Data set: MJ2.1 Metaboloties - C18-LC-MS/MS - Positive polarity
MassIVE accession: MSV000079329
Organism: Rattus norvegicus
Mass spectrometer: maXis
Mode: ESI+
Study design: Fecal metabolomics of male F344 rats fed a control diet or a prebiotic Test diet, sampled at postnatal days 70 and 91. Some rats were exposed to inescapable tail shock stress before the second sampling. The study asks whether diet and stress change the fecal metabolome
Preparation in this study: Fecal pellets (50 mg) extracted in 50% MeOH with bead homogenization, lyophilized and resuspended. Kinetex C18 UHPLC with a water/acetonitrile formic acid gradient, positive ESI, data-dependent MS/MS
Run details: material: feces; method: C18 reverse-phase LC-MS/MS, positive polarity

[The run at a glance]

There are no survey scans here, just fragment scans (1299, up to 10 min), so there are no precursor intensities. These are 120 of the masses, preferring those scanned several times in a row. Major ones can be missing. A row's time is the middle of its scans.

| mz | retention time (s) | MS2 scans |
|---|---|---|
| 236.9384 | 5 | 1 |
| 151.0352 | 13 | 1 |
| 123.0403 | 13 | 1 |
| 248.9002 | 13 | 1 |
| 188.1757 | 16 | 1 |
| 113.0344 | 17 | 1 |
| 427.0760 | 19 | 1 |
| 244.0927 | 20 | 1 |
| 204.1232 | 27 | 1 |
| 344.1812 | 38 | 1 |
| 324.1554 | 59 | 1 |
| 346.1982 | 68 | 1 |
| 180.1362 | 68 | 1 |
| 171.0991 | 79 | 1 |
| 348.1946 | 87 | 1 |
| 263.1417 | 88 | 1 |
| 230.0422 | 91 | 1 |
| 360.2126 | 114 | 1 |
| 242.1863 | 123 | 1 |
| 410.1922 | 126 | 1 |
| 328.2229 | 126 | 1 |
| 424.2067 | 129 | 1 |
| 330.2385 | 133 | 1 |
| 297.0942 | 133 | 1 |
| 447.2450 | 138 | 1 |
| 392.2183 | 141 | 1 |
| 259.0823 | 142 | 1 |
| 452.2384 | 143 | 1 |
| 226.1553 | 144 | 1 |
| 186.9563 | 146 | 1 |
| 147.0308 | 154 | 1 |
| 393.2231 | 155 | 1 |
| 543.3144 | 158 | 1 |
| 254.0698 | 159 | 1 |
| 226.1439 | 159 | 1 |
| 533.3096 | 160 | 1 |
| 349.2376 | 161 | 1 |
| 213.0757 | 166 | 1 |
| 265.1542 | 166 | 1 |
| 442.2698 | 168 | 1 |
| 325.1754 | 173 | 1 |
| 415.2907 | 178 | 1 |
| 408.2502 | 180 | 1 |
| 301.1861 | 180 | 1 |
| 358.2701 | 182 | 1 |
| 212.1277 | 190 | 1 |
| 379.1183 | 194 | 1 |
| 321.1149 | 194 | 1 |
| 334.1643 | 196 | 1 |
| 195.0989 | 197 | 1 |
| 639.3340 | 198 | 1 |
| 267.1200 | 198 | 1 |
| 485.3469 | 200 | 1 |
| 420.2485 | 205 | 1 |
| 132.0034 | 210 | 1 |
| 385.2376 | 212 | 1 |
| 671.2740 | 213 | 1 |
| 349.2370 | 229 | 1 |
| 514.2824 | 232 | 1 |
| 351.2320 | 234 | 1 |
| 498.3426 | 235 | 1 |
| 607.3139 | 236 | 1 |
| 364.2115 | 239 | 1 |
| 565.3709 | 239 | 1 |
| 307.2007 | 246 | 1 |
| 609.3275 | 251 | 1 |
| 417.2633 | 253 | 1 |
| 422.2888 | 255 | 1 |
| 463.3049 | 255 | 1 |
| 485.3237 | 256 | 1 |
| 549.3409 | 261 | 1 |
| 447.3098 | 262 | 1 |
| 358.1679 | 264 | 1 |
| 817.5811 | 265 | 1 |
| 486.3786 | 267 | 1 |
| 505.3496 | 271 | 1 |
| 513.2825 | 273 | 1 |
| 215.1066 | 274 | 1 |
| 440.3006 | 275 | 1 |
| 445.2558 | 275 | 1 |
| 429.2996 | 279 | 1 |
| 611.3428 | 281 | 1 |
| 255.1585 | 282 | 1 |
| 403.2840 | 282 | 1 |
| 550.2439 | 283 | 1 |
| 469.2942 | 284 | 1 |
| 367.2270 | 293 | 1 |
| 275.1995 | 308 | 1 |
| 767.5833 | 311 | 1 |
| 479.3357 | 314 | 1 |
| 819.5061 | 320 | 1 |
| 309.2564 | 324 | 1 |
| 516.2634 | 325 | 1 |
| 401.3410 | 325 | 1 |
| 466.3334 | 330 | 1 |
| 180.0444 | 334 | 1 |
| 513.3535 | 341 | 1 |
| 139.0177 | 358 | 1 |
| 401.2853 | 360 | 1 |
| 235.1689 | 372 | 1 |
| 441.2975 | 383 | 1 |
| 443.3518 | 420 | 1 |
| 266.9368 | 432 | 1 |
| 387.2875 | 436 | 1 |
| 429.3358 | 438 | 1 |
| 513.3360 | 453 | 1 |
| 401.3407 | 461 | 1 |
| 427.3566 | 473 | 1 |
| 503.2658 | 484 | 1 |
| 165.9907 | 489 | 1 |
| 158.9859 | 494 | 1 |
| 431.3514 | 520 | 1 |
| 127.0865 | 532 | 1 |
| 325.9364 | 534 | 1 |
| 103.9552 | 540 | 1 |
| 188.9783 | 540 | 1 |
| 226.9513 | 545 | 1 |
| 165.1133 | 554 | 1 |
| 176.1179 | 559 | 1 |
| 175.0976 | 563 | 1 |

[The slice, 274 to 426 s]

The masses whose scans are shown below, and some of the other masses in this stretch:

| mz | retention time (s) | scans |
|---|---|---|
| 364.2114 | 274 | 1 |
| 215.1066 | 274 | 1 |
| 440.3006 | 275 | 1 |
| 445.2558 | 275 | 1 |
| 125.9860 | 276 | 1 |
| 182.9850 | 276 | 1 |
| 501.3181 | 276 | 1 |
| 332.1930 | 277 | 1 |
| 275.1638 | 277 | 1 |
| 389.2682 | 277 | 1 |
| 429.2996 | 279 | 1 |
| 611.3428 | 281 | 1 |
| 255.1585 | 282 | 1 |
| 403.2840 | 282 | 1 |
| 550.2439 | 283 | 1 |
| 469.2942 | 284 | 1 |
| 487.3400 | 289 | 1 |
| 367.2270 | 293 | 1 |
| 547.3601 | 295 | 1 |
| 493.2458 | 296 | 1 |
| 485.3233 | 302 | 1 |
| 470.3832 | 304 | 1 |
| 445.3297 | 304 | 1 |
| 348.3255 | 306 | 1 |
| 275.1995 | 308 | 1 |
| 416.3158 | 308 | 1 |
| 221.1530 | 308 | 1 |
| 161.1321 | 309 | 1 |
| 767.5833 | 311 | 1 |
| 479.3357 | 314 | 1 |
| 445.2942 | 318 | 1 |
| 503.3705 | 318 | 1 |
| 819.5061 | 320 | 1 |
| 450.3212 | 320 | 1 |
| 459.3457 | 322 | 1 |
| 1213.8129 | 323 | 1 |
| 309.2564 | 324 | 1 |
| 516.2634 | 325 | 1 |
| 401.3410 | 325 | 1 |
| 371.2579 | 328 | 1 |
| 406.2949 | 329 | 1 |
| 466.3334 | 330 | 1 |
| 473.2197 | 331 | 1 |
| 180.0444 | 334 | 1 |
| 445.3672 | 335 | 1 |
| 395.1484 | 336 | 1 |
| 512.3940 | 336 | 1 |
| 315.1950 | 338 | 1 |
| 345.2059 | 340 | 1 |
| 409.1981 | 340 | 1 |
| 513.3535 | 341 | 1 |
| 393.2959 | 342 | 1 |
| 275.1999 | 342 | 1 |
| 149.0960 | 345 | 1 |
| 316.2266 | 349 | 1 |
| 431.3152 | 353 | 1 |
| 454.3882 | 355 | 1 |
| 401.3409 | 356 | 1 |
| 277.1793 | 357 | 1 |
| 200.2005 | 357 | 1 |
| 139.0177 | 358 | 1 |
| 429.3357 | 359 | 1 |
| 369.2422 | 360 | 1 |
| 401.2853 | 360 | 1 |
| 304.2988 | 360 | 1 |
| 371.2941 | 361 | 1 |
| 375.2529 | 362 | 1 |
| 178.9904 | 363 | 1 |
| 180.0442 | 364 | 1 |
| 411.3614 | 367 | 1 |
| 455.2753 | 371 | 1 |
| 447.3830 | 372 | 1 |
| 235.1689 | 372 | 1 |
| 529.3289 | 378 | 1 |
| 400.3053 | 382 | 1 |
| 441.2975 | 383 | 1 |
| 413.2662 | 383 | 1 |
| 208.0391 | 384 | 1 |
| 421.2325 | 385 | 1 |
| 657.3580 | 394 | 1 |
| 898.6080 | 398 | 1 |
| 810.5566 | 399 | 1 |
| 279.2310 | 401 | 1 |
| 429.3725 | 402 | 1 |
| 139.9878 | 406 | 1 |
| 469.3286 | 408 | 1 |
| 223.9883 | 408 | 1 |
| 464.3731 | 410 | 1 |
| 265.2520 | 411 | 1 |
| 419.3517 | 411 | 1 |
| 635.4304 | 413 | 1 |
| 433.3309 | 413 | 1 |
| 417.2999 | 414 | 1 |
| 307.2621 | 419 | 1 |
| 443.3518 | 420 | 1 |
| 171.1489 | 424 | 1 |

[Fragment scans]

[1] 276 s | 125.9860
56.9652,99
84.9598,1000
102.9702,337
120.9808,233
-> Probably not a sample metabolite as such: calcium adduct ion, CaC3H4NO2+. Confidence 0.65.

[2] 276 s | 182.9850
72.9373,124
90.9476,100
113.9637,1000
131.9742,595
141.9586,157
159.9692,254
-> Reads as inorganic or metal-containing ion. Confidence 0.80.

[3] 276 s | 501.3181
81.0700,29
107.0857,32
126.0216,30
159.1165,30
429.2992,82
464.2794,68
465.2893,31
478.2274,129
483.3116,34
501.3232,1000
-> Fragments with one fitting formula: 159.1165 C12H15+, 107.0857 C8H11+, 81.0700 C6H9+.

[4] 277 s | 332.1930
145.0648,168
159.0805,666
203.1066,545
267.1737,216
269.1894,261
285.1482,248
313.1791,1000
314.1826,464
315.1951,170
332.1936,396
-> [M+H]+ of C20H26O4; a weak lead is 15-Hydroxy-7-oxodehydroabietic acid, CC(C)(O)c1ccc2c(c1)C(=O)CC1C(C)(C(=O)O)CCCC21C or something close to it. What was isolated is the M+1 isotope of that ion. Confidence 0.60.

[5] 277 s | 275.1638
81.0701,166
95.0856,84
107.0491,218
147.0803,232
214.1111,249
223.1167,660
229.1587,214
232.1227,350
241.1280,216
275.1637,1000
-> C17H23O3+; most likely C17H22O3 as [M+H]+. No structure assigned.

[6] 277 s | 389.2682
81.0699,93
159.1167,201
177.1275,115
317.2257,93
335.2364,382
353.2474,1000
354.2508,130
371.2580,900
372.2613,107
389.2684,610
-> C24H37O4+; most likely C24H40O6 as [M+H-2H2O]+. No structure assigned. Confidence 0.81.
Ranked candidates:
- 11% 3beta,7alpha,12alpha-Trihydroxychol-5-en-24-oic Acid, CC(CCC(=O)O)C1CCC2C3C(O)C=C4CC(O)CCC4(C)C3CC(O)C12C as [M+H-H2O]+
- 5% CC(CCC(=O)O)C1CCC2C3C(O)C(O)C4CC(O)CCC4(C)C3CC(O)C12C as [M+H-2H2O]+
- 4% CC(CCC(=O)O)C1CCC2C3C(=O)C(O)C4CC(O)CCC4(C)C3CCC12C as [M+H-H2O]+
- 80% none of these
Assigned peaks:
- 81.0699 C6H9+
- 159.1167 C12H15+
- 177.1275 C12H17O+
- 317.2257 C24H29+
- 335.2364 C24H31O+ (3 H2O lost)
- 353.2474 C24H33O2+ (2 H2O lost)
- 371.2580 C24H35O3+ (H2O lost)
- 389.2684 C24H37O4+ (precursor)

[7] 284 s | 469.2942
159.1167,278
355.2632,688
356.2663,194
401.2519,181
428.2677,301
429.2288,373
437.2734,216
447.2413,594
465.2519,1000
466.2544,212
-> Fragments with one fitting formula: 159.1167 C12H15+.

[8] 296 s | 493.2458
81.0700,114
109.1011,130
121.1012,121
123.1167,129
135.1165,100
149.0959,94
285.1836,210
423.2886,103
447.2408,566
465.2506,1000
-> Neutral losses: CO to 465.2506, CH2O2 to 447.2408. Fragments with one fitting formula: 149.0959 C10H13O+, 135.1165 C10H15+, 123.1167 C9H15+, 121.1012 C9H13+, 109.1011 C8H13+, 81.0700 C6H9+. Formula candidates: C26H38ClN2O5+, score 0.21.

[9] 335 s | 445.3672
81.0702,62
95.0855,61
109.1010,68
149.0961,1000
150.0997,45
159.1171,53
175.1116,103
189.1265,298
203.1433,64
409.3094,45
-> Ion formula C29H49O3+; adduct and structure open. Confidence 1.00. Likely class: Prenol lipids.
Assigned peaks:
- 81.0702 C6H9+
- 95.0855 C7H11+
- 109.1010 C8H13+
- 149.0961 C10H13O+
- 159.1171 C12H15+
- 175.1116 C12H15O+
- 189.1265 C13H17O+
- 203.1433 C14H19O+

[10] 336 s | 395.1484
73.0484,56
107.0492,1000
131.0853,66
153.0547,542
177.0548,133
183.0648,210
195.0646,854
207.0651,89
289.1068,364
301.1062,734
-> Ion formula C23H23O6+; adduct and structure open. Confidence 1.00. Likely class: Diarylheptanoids.
Assigned peaks:
- 107.0492 C7H7O+
- 131.0853 C10H11+
- 153.0547 C8H9O3+
- 177.0548 C10H9O3+
- 183.0648 C9H11O4+
- 195.0646 C10H11O4+
- 207.0651 C11H11O4+
- 289.1068 C16H17O5+
- 301.1062 C17H17O5+ (C6H6O lost)

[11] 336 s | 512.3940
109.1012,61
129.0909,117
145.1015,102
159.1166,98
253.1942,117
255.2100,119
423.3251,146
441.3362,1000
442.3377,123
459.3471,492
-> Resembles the [M+NH4]+ spectrum of trihydroxycholestanoic acid (CC(CCCC(C)C1CCC2C3C(O)CC4CC(O)CCC4(C)C3CC(O)C12C)C(=O)O, m/z 468.3684); the precursor differs by +C2H4O. Formula C29H50O6, [M+NH4]+. The link is tentative.
Assigned peaks:
- 109.1012 C8H13+
- 145.1015 C11H13+
- 159.1166 C12H15+
- 253.1942 C19H25+
- 255.2100 C19H27+
- 423.3251 C29H43O2+
- 441.3362 C29H45O3+
- 459.3471 C29H47O4+ (2 H2O + NH3 lost)

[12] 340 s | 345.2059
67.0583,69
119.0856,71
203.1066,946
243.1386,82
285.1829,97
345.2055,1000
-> Ion formula C21H29O4+; adduct and structure open. Confidence 0.97.
Assigned peaks:
- 119.0856 C9H11+
- 203.1066 C13H15O2+
- 243.1386 C16H19O2+
- 345.2055 C21H29O4+ (precursor)

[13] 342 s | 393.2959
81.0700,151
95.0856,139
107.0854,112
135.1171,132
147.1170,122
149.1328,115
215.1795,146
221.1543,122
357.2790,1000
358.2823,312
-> Fragments with one fitting formula: 149.1328 C11H17+, 147.1170 C11H15+, 135.1171 C10H15+, 107.0854 C8H11+, 95.0856 C7H11+, 81.0700 C6H9+.

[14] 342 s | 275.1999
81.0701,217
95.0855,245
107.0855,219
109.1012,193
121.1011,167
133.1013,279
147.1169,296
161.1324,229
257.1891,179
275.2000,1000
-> Ion formula C18H27O2+; adduct and structure open. Confidence 1.00. Likely class: Fatty Acyls.
Assigned peaks:
- 81.0701 C6H9+
- 95.0855 C7H11+
- 107.0855 C8H11+
- 109.1012 C8H13+
- 121.1011 C9H13+
- 133.1013 C10H13+
- 147.1169 C11H15+
- 161.1324 C12H17+
- 257.1891 C18H25O+ (H2O lost)
- 275.2000 C18H27O2+ (precursor)

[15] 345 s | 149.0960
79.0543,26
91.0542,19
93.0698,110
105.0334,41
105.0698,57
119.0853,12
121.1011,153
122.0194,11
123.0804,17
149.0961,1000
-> Ion formula C10H13O+; adduct and structure open. Confidence 1.00.
Assigned peaks:
- 79.0543 C6H7+ (C4H6O lost)
- 91.0542 C7H7+ (C3H6O lost)
- 93.0698 C7H9+ (C3H4O lost)
- 105.0334 C7H5O+ (C3H8 lost)
- 105.0698 C8H9+ (C2H4O lost)
- 119.0853 C9H11+ (CH2O lost)
- 121.1011 C9H13+ (CO lost)
- 123.0804 C8H11O+ (C2H2 lost)
- 149.0961 C10H13O+ (precursor)

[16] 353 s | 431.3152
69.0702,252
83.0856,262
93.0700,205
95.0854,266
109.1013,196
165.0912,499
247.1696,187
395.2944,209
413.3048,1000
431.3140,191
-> Ion formula C27H43O4+; adduct and structure open. Confidence 0.98.
Assigned peaks:
- 69.0702 C5H9+
- 83.0856 C6H11+
- 93.0700 C7H9+
- 95.0854 C7H11+
- 109.1013 C8H13+
- 165.0912 C10H13O2+
- 247.1696 C16H23O2+
- 395.2944 C27H39O2+ (2 H2O lost)
- 413.3048 C27H41O3+ (H2O lost)
- 431.3140 C27H43O4+ (precursor)

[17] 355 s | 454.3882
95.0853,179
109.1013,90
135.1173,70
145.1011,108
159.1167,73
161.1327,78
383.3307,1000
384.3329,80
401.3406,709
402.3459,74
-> [M+NH4]+ of C27H48O4; probably 5beta-cholestane-3alpha,7alpha,12alpha,26-tetrol, CC(CO)CCCC(C)C1CCC2C3C(O)CC4CC(O)CCC4(C)C3CC(O)C12C or a near isomer. Confidence 0.90. Likely class: Steroids and steroid derivatives.
Ranked candidates for C27H48O4 [M+NH4]+:
- 40% 5beta-cholestane-3alpha,7alpha,12alpha,26-tetrol, CC(CO)CCCC(C)C1CCC2C3C(O)CC4CC(O)CCC4(C)C3CC(O)C12C
- 5% 5beta-Cholestane-3alpha,7alpha,12alpha,23-tetrol, CC(C)CC(O)CC(C)C1CCC2C3C(O)CC4CC(O)CCC4(C)C3CC(O)C12C
- 4% Cholestane-3,7,12,25-tetrol, CC(CCCC(C)(C)O)C1CCC2C3C(O)CC4CC(O)CCC4(C)C3CC(O)C12C
- 4% 5alpha-Cholestane-3alpha,7alpha,16alpha,26-tetrol, CC(CO)CCCC(C)C1C(O)CC2C3C(O)CC4CC(O)CCC4(C)C3CCC21C
- 3% 5beta-cholestane-3alpha,7alpha,12alpha,24-tetrol, CC(C)C(O)CCC(C)C1CCC2C3C(O)CC4CC(O)CCC4(C)C3CC(O)C12C
- 44% none of these
Assigned peaks:
- 95.0853 C7H11+
- 109.1013 C8H13+
- 135.1173 C10H15+
- 145.1011 C11H13+
- 159.1167 C12H15+
- 161.1327 C12H17+
- 383.3307 C27H43O+
- 401.3406 C27H45O2+ (2 H2O + NH3 lost)

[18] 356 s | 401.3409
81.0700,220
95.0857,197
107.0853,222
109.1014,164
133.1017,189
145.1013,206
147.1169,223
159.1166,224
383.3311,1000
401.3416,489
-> Comes out with scan 17, and together they fit one molecule, C27H48O4, as [M+NH4]+ there and [M+H-2H2O]+ here. The ion is then C27H45O2+.
Assigned peaks:
- 81.0700 C6H9+
- 95.0857 C7H11+
- 107.0853 C8H11+
- 109.1014 C8H13+
- 133.1017 C10H13+
- 145.1013 C11H13+
- 147.1169 C11H15+
- 159.1166 C12H15+
- 383.3311 C27H43O+ (H2O lost)
- 401.3416 C27H45O2+ (precursor)

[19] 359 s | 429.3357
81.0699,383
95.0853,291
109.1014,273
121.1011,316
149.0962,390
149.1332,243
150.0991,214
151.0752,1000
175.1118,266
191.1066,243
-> Ion formula C28H45O3+; adduct and structure open. Confidence 0.94.
Assigned peaks:
- 81.0699 C6H9+
- 95.0853 C7H11+
- 109.1014 C8H13+
- 121.1011 C9H13+
- 149.0962 C10H13O+
- 149.1332 C11H17+
- 151.0752 C9H11O2+
- 175.1118 C12H15O+
- 191.1066 C12H15O2+

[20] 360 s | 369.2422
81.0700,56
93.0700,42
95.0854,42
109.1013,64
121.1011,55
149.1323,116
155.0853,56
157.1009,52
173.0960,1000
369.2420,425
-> Ion formula probably C24H33O3+. Confidence 0.60.
Assigned peaks:
- 81.0700 C6H9+
- 93.0700 C7H9+
- 95.0854 C7H11+
- 109.1013 C8H13+
- 121.1011 C9H13+
- 149.1323 C11H17+
- 155.0853 C12H11+
- 157.1009 C12H13+
- 173.0960 C12H13O+
- 369.2420 C24H33O3+ (precursor)

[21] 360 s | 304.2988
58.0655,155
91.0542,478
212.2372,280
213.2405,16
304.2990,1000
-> Benzododecinium, CCCCCCCCCCCC[N+](C)(C)Cc1ccccc1 or a close isomer (C21H38N, [M]+). Confidence 0.97. Likely class: Benzene and substituted derivatives.
Assigned peaks:
- 58.0655 C3H8N+
- 91.0542 C7H7+
- 212.2372 C14H30N+ (C7H8 lost)
- 304.2990 C21H38N+ (precursor)

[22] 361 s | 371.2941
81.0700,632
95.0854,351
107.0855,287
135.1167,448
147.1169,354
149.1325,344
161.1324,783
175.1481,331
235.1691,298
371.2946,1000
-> Ion formula C25H39O2+; adduct and structure open. Confidence 1.00. Likely class: Steroids and steroid derivatives.
Assigned peaks:
- 81.0700 C6H9+
- 95.0854 C7H11+
- 107.0855 C8H11+
- 135.1167 C10H15+
- 147.1169 C11H15+
- 149.1325 C11H17+
- 161.1324 C12H17+
- 175.1481 C13H19+
- 235.1691 C15H23O2+
- 371.2946 C25H39O2+ (precursor)

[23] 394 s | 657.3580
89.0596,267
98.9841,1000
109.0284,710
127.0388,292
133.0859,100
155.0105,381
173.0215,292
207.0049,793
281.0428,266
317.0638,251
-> Fragments with one fitting formula: 133.0859 C6H13O3+, 127.0388 C6H7O3+, 109.0284 C6H5O2+, 89.0596 C4H9O2+. Possible markers: 89.0596 (polyethylene glycol unit).

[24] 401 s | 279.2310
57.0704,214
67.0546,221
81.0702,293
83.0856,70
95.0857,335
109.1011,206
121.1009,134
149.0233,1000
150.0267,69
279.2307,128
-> Ion formula C18H31O2+; adduct and structure open. Confidence 1.00. Likely class: Fatty Acyls.
Assigned peaks:
- 57.0704 C4H9+
- 67.0546 C5H7+
- 81.0702 C6H9+
- 83.0856 C6H11+
- 95.0857 C7H11+
- 109.1011 C8H13+
- 121.1009 C9H13+
- 279.2307 C18H31O2+ (precursor)

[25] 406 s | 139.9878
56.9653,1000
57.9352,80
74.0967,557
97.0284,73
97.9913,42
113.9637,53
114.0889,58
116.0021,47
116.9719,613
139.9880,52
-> Reads as inorganic or metal-containing ion. Confidence 0.80.

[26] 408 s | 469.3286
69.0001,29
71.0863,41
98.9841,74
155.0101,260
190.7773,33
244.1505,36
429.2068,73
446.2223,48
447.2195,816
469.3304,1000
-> Ion formula probably C28H46NaO4+. Another ion of the same compound would help confirm this.

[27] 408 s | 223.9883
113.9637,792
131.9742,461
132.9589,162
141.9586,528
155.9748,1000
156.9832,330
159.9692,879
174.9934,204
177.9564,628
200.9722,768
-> Reads as inorganic or metal-containing ion. Confidence 0.80.

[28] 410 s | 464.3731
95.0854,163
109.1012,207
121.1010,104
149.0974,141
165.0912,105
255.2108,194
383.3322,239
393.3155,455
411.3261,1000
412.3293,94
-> C28H50NO4+; most likely C28H46O4 as [M+NH4]+. No structure assigned. Confidence 0.96. Likely class: Steroids and steroid derivatives.
Assigned peaks:
- 95.0854 C7H11+
- 109.1012 C8H13+
- 121.1010 C9H13+
- 165.0912 C10H13O2+
- 255.2108 C19H27+
- 383.3322 C27H43O+
- 393.3155 C28H41O+
- 411.3261 C28H43O2+ (2 H2O + NH3 lost)

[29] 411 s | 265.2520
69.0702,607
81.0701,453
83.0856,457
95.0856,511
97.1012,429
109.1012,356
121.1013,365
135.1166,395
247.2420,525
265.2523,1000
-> [M+H-H2O]+ of FA 18:1, C18H34O2; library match, given at the level the spectrum supports.
Assigned peaks:
- 69.0702 C5H9+
- 81.0701 C6H9+
- 83.0856 C6H11+
- 95.0856 C7H11+
- 97.1012 C7H13+
- 109.1012 C8H13+
- 121.1013 C9H13+
- 135.1166 C10H15+
- 247.2420 C18H31+ (H2O lost)
- 265.2523 C18H33O+ (precursor)

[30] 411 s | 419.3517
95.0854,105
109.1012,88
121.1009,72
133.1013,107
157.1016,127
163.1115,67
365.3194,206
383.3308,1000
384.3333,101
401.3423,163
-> C27H47O3+; most likely C27H46O3 as [M+H]+. No structure assigned. Confidence 0.98. Likely class: Steroids and steroid derivatives.
Assigned peaks:
- 95.0854 C7H11+
- 109.1012 C8H13+
- 121.1009 C9H13+
- 133.1013 C10H13+
- 157.1016 C12H13+
- 163.1115 C11H15O+
- 365.3194 C27H41+ (3 H2O lost)
- 383.3308 C27H43O+ (2 H2O lost)
- 401.3423 C27H45O2+ (H2O lost)

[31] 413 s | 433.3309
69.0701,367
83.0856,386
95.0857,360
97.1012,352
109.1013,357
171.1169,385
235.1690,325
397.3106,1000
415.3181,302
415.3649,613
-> Ion formula C27H45O4+; adduct and structure open. Confidence 0.99. Likely class: Steroids and steroid derivatives.
Assigned peaks:
- 69.0701 C5H9+
- 83.0856 C6H11+
- 95.0857 C7H11+
- 97.1012 C7H13+
- 109.1013 C8H13+
- 171.1169 C13H15+
- 235.1690 C15H23O2+
- 397.3106 C27H41O2+ (2 H2O lost)

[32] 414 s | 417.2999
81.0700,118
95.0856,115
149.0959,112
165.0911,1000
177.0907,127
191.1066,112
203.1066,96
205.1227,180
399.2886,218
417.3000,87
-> Ion formula C26H41O4+; adduct and structure open. Confidence 1.00.
Assigned peaks:
- 81.0700 C6H9+
- 95.0856 C7H11+
- 149.0959 C10H13O+
- 165.0911 C10H13O2+
- 177.0907 C11H13O2+
- 191.1066 C12H15O2+
- 203.1066 C13H15O2+
- 205.1227 C13H17O2+
- 399.2886 C26H39O3+ (H2O lost)
- 417.3000 C26H41O4+ (precursor)

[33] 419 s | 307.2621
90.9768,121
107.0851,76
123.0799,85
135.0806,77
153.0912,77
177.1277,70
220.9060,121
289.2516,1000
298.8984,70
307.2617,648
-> Ion formula probably C20H35O2+. Confidence 0.59.
Assigned peaks:
- 107.0851 C8H11+
- 123.0799 C8H11O+
- 135.0806 C9H11O+
- 153.0912 C9H13O2+
- 177.1277 C12H17O+
- 289.2516 C20H33O+ (H2O lost)
- 307.2617 C20H35O2+ (precursor)

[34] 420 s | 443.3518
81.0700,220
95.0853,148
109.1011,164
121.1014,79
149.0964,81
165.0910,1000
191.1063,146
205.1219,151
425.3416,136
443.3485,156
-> Ion formula C29H47O3+; adduct and structure open. Confidence 1.00. Likely class: Prenol lipids.
Assigned peaks:
- 81.0700 C6H9+
- 95.0853 C7H11+
- 109.1011 C8H13+
- 121.1014 C9H13+
- 149.0964 C10H13O+
- 165.0910 C10H13O2+
- 191.1063 C12H15O2+
- 205.1219 C13H17O2+
- 425.3416 C29H45O2+ (H2O lost)
- 443.3485 C29H47O3+ (precursor)

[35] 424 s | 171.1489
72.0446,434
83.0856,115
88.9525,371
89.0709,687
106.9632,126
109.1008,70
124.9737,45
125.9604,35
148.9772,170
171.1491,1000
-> Ion formula C9H19N2O+; adduct and structure open. Confidence 0.96.
Ranked candidates for C9H18N2O [M+H]+:
- 37% 3-Cyclohexyl-1,1-dimethylurea, CN(C)C(=O)NC1CCCCC1
- 63% none of these
Assigned peaks:
- 72.0446 C3H6NO+ (C6H13N lost)
- 83.0856 C6H11+ (C3H8N2O lost)
- 89.0709 C3H9N2O+ (C6H10 lost)
- 109.1008 C8H13+ (CH6N2O lost)
- 171.1491 C9H19N2O+ (precursor)

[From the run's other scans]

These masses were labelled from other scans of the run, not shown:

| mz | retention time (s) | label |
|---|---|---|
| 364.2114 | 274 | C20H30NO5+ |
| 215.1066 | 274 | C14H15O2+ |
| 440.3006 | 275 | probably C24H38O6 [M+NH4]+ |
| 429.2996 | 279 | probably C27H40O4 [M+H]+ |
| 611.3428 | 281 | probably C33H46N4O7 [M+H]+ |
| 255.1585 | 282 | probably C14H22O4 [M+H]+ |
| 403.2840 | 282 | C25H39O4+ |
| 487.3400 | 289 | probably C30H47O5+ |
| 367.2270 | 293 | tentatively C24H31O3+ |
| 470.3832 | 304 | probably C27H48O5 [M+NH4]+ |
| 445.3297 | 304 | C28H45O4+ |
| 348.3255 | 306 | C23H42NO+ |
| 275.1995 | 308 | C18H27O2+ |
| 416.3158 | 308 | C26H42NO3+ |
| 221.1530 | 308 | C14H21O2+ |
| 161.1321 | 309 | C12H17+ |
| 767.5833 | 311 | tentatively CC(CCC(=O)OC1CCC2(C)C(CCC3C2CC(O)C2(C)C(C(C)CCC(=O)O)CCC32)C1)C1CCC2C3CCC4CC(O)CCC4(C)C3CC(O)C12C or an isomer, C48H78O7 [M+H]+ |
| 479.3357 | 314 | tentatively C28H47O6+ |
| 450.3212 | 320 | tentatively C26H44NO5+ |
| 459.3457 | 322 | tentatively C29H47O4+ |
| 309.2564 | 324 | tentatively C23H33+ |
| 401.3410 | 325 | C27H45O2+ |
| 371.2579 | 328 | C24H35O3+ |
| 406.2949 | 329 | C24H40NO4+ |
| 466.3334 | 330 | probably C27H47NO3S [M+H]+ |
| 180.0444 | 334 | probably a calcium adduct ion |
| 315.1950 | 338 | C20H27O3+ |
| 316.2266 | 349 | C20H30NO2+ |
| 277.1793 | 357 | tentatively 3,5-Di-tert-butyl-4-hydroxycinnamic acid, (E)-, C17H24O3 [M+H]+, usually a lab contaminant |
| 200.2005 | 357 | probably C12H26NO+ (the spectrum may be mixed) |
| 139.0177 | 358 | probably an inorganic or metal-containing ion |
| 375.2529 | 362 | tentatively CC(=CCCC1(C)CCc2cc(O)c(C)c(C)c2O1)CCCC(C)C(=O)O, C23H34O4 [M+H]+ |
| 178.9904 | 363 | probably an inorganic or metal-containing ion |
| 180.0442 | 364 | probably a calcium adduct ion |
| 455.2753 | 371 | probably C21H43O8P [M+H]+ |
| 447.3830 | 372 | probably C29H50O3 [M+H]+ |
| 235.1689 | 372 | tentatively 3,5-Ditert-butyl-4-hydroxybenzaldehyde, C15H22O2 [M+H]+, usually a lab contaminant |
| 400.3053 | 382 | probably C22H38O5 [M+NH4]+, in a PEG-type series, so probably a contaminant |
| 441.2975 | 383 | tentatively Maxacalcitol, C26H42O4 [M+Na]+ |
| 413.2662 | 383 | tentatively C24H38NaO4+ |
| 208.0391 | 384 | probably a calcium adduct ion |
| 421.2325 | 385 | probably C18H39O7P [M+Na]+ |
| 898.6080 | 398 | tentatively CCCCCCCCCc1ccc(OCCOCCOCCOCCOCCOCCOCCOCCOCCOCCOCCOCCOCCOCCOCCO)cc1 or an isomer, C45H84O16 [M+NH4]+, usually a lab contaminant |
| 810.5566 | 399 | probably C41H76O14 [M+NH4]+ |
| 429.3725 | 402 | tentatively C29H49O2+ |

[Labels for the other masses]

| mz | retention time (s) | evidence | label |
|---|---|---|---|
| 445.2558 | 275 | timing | probably [M+Na]+ of the molecule that gives 440.3006 (C24H38O6) |
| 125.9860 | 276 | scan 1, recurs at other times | probably a calcium adduct ion (perhaps background, or a peak's tail) |
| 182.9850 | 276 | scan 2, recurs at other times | probably an inorganic or metal-containing ion (perhaps background, or a peak's tail) |
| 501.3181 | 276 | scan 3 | unknown |
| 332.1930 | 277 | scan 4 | perhaps an isotope peak of C20H27O4+ |
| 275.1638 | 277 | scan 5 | probably C17H22O3 [M+H]+ |
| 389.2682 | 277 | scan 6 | probably C24H40O6 [M+H-2H2O]+ |
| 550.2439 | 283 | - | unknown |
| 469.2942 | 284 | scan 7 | unknown |
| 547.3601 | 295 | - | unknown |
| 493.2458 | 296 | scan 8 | unknown |
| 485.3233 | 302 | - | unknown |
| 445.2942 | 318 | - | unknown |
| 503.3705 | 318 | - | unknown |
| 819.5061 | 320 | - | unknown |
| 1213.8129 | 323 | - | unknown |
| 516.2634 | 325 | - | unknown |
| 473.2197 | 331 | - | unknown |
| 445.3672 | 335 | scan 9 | C29H49O3+ |
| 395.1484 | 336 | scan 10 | C23H23O6+ |
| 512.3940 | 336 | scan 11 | probably C29H50O6 [M+NH4]+ |
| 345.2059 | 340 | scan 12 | C21H29O4+ |
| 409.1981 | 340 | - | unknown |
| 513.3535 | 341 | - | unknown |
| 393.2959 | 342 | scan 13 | unknown |
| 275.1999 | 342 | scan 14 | C18H27O2+ |
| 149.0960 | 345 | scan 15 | C10H13O+ |
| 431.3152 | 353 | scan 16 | C27H43O4+ |
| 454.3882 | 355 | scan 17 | likely 5beta-cholestane-3alpha,7alpha,12alpha,26-tetrol or an isomer, C27H48O4 [M+NH4]+ |
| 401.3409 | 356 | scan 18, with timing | probably [M+H-2H2O]+ of the molecule that gives 454.3882 (C27H48O4) |
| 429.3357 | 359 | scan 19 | C28H45O3+ |
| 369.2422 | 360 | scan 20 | tentatively C24H33O3+ |
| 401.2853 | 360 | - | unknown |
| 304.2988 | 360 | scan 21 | Benzododecinium or an isomer, C21H38N [M]+, usually a lab contaminant |
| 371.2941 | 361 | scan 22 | C25H39O2+ |
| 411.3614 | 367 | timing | probably [M+H-2H2O]+ of the molecule that gives 447.3830 (C29H50O3) |
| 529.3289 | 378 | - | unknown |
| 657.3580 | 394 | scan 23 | unknown |
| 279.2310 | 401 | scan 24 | C18H31O2+ |
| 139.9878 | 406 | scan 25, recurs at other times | probably an inorganic or metal-containing ion (perhaps background, or a peak's tail) |
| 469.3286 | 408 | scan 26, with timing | probably [M+Na]+ of the molecule that gives 464.3731 (C28H46O4) |
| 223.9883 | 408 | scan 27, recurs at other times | probably an inorganic or metal-containing ion (perhaps background, or a peak's tail) |
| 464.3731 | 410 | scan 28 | probably C28H46O4 [M+NH4]+ |
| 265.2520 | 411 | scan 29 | putatively FA 18:1, C18H34O2 [M+H-H2O]+ |
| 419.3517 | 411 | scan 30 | probably C27H46O3 [M+H]+ |
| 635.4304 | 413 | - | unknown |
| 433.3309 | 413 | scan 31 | C27H45O4+ |
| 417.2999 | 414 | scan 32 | C26H41O4+ |
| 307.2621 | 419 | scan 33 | tentatively C20H35O2+ |
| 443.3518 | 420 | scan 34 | C29H47O3+ |
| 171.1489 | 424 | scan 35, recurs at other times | C9H19N2O+ (perhaps background, or a peak's tail) |

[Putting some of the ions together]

- At 275 s, 2 masses probably come from one molecule, C24H38O6: 440.3006 [M+NH4]+ and 445.2558 [M+Na]+.
- At 355 s, 2 masses probably come from one molecule, likely 5beta-cholestane-3alpha,7alpha,12alpha,26-tetrol or an isomer (C27H48O4): 454.3882 [M+NH4]+ and 401.3409 [M+H-2H2O]+.
- At 372 s, 2 masses probably come from one molecule, C29H50O3: 447.3830 [M+H]+ and 411.3614 [M+H-2H2O]+.
- At 410 s, 2 masses probably come from one molecule, C28H46O4: 464.3731 [M+NH4]+ and 469.3286 [M+Na]+.